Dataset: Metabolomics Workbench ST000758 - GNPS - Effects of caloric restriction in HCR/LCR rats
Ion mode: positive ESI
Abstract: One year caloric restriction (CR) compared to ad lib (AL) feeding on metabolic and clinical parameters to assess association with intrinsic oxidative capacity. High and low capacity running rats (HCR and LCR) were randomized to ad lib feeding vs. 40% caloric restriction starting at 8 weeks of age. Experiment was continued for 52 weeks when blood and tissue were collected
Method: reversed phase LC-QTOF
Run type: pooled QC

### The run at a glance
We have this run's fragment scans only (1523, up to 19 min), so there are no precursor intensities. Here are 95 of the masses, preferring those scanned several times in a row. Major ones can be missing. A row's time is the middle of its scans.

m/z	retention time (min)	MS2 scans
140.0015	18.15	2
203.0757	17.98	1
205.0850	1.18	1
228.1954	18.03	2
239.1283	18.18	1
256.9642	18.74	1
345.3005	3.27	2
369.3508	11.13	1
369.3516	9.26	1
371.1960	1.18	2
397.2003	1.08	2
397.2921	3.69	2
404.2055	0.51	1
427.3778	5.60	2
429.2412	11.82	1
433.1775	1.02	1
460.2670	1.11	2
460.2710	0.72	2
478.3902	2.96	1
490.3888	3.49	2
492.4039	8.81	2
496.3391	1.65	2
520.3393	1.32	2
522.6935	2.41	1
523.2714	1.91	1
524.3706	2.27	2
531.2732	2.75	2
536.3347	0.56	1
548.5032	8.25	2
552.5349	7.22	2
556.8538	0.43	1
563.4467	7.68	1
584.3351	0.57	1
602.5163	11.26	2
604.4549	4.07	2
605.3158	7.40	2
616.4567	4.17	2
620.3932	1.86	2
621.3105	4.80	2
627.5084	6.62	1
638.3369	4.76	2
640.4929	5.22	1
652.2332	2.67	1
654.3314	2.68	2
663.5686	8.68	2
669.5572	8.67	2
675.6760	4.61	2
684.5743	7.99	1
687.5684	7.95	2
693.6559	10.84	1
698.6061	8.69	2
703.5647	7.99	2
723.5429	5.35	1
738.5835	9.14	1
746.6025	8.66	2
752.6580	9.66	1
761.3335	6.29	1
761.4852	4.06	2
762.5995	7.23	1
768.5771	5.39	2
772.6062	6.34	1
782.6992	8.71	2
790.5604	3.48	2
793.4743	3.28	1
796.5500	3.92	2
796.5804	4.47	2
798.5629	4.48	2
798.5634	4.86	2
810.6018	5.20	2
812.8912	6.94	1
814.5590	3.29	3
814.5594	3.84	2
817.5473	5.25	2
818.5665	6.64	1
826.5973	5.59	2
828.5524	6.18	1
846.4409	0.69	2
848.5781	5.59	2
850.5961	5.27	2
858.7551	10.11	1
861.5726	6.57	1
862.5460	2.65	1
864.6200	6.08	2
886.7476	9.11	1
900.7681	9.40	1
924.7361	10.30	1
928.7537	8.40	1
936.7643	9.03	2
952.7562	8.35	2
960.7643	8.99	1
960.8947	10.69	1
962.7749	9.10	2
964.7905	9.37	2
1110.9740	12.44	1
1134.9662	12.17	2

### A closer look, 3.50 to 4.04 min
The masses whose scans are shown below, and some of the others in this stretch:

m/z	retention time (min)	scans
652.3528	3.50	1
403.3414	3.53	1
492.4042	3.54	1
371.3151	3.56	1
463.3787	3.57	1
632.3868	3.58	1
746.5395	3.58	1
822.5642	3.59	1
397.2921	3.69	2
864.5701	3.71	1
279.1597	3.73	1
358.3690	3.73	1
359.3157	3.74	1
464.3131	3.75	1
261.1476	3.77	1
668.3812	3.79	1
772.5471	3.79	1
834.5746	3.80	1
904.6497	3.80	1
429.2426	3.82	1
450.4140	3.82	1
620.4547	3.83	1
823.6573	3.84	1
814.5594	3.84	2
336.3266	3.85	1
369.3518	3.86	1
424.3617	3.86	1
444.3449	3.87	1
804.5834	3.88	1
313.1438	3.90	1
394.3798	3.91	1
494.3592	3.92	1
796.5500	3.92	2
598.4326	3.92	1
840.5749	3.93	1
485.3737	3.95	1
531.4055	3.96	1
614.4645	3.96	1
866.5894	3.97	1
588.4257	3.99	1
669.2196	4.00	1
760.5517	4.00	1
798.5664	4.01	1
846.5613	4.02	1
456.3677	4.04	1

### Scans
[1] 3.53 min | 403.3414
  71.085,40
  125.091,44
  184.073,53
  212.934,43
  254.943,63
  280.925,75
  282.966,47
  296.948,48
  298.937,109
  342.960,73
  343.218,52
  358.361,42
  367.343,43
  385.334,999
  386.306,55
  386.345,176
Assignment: Likely formula C23H46O5 ([M+H]+, ion C23H47O5+). This scan alone may not settle the call. Estimated probability 0.88.
Ranked candidates for C23H46O5 [M+H]+: [3-hydroxy-2,2-bis(hydroxymethyl)propyl] octadecanoate, CCCCCCCCCCCCCCCCCC(=O)OCC(CO)(CO)CO 18%; CC(CCC(C(=O)OCC(CO)(CO)CO)C(C)CC(C)(C)C)CC(C)(C)C 5%; none of these 77%
Peak formulas, by exact mass: 71.085 C5H11+; 385.334 C23H45O4+

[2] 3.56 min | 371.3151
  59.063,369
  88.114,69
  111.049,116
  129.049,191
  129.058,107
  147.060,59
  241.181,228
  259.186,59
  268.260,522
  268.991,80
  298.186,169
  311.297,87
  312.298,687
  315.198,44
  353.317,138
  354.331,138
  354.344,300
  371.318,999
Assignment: The ion is C22H43O4+. This scan alone may not settle the call.

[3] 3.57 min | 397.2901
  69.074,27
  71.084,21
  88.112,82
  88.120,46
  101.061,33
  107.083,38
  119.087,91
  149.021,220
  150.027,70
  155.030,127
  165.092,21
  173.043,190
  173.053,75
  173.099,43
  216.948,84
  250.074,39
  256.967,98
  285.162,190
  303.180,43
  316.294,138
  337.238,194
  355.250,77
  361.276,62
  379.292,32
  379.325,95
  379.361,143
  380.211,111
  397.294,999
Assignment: By mass alone: 165.092 C10H13O2+, 119.087 C9H11+, 101.061 C5H9O2+, 88.112 C5H14N+.

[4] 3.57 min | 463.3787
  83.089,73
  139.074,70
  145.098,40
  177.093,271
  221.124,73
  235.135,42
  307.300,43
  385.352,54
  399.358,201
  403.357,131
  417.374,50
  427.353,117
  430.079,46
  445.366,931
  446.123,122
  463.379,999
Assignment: Best ion formula, uncertain: C29H51O4+. This scan alone may not settle the call. Estimated probability 0.74.
Ranked candidates for C29H50O4 [M+H]+: Alpha-Tocospiro A, CC(=O)C1(O)C(C)=C(C)C(=O)C12CCC(C)(CCCC(C)CCCC(C)CCCC(C)C)O2 18%; Cc1c(C)c2c(c(C(O)O)c1O)CCC(C)(CCCC(C)CCCC(C)CCCC(C)C)O2 3%; CC(=O)C12OC(C)(CCCC(C)CCCC(C)CCCC(C)C)CCC1(O)C(=O)C(C)=C2C 3%; none of these 76%
Peak formulas, by exact mass: 139.074 C8H11O2+; 307.300 C21H39O+; 403.357 C27H47O2+; 417.374 C28H49O2+; 445.366 C29H49O3+; 463.379 precursor

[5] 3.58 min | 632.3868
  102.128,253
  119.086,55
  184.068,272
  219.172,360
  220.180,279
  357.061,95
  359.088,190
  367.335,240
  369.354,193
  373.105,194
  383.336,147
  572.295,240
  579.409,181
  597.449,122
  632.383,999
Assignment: By mass alone: 119.086 C9H11+, 102.128 C6H16N+.

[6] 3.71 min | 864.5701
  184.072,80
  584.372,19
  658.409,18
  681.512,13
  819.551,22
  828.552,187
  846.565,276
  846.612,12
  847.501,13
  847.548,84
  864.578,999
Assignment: Neutral losses: NH3 to 847.548, H2O to 846.565, 2 H2O to 828.552.

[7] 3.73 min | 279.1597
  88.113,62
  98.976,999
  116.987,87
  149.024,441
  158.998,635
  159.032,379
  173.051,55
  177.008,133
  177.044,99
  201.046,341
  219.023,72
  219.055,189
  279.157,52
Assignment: Reads as calcium adduct ion (CaC10H27N2O4+). Estimated probability 0.73.

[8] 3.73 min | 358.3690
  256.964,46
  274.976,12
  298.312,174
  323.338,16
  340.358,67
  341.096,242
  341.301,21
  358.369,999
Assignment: Best ion formula, uncertain: C22H48NO2+.

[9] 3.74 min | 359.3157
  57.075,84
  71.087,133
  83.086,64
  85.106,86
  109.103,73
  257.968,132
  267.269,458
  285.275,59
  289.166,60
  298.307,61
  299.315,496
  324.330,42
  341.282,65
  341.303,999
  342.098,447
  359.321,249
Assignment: Likely formula C21H42O4 ([M+H]+, ion C21H43O4+). This scan alone may not settle the call. Estimated probability 0.93.
Peak formulas, by exact mass: 83.086 C6H11+; 267.269 C18H35O+; 341.303 C21H41O3+

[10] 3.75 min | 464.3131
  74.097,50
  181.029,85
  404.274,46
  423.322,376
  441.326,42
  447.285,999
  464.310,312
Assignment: Best ion formula, uncertain: C23H47NO6P+. This spectrum alone may not be enough to confirm it. Estimated probability 0.62.
Peak formulas, by exact mass: 74.097 C4H12N+; 447.285 C23H44O6P+; 464.310 precursor

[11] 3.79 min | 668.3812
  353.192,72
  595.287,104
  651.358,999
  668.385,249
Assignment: Ranked ion formulas (unconfirmed): C31H58NO14+ 0.35; C38H54NO9+ 0.16. Neutral losses: NH3 to 651.358.

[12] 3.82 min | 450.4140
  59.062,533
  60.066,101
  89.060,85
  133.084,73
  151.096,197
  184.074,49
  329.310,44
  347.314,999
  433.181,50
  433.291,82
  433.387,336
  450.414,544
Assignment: Best ion formula, uncertain: C25H56NO5+. Estimated probability 0.61.
Peak formulas, by exact mass: 151.096 C6H15O4+; 347.314 C20H43O4+; 433.387 C25H53O5+; 450.414 precursor

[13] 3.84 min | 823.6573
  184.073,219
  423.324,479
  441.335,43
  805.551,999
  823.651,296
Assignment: Best ion formula, uncertain: C54H88NaO4+.

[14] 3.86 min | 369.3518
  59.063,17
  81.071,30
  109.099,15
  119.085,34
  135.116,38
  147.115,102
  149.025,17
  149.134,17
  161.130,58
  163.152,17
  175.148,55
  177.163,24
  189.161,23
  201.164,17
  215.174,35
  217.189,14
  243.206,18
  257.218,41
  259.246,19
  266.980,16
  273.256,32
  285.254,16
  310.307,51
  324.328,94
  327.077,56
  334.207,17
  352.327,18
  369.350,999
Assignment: The ion is C27H45+. This scan alone may not settle the call.

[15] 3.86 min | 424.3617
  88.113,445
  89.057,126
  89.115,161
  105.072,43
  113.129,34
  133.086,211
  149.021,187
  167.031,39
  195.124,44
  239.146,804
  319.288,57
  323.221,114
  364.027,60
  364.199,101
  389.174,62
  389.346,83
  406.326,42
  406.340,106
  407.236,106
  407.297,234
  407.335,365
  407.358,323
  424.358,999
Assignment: Neutral losses: NH3 to 407.335. By mass alone: 88.113 C5H14N+.

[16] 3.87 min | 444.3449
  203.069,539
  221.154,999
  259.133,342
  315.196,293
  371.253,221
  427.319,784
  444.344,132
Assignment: The ion is C28H46NO3+. Estimated probability 0.97.
Peak formulas, by exact mass: 203.069 C12H11O3+; 221.154 C14H21O2+; 259.133 C16H19O3+; 315.196 C20H27O3+; 427.319 C28H43O3+; 444.344 precursor

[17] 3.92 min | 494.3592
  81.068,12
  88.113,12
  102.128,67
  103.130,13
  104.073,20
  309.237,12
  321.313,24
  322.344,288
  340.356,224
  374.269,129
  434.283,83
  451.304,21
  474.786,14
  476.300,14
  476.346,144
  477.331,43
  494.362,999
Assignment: Best ion formula, uncertain: C25H53NO6P+. This scan alone may not settle the call.

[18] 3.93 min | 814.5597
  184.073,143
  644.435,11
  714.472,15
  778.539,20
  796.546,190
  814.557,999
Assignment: Best ion formula, uncertain: C44H81NO10P+. Estimated probability 0.83. Likely class: Glycerophospholipids.
Peak formulas, by exact mass: 184.073 C5H15NO4P+; 714.472 C38H69NO9P+; 778.539 C44H77NO8P+; 796.546 C44H79NO9P+; 814.557 precursor

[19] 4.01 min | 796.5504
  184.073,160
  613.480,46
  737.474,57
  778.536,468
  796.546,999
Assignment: Best ion formula, uncertain: C44H79NO9P+. Estimated probability 0.58.
Peak formulas, by exact mass: 184.073 C5H15NO4P+; 737.474 C41H70O9P+; 778.536 C44H77NO8P+; 796.546 precursor

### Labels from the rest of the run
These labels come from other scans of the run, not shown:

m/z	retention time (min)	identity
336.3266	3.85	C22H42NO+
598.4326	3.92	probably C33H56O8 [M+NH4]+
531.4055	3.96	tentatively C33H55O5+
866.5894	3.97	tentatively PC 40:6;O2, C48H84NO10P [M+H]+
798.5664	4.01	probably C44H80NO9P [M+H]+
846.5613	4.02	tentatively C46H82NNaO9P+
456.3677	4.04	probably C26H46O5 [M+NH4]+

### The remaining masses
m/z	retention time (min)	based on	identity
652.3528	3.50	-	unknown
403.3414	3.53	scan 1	probably C23H46O5 [M+H]+
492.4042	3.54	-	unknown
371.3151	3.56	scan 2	probably C22H43O4+
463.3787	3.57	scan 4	tentatively C29H51O4+
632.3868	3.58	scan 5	unknown
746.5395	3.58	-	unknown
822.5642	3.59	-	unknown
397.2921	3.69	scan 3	unknown
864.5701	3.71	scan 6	unknown
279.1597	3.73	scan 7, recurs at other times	probably a calcium adduct ion (perhaps background, or a peak's tail)
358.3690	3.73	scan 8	tentatively C22H48NO2+
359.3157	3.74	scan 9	probably C21H42O4 [M+H]+
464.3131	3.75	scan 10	tentatively C23H47NO6P+
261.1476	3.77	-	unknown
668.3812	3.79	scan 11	unknown
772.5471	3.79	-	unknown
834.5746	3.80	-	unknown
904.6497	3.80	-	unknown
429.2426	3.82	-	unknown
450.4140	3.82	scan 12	tentatively C25H56NO5+
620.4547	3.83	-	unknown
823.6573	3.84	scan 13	tentatively C54H88NaO4+
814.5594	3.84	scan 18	tentatively C44H81NO10P+
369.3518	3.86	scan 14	probably C27H45+
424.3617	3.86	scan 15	unknown
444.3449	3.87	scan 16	C28H46NO3+
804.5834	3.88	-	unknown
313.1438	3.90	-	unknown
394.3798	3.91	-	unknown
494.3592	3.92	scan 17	tentatively C25H53NO6P+
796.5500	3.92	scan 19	tentatively C44H79NO9P+
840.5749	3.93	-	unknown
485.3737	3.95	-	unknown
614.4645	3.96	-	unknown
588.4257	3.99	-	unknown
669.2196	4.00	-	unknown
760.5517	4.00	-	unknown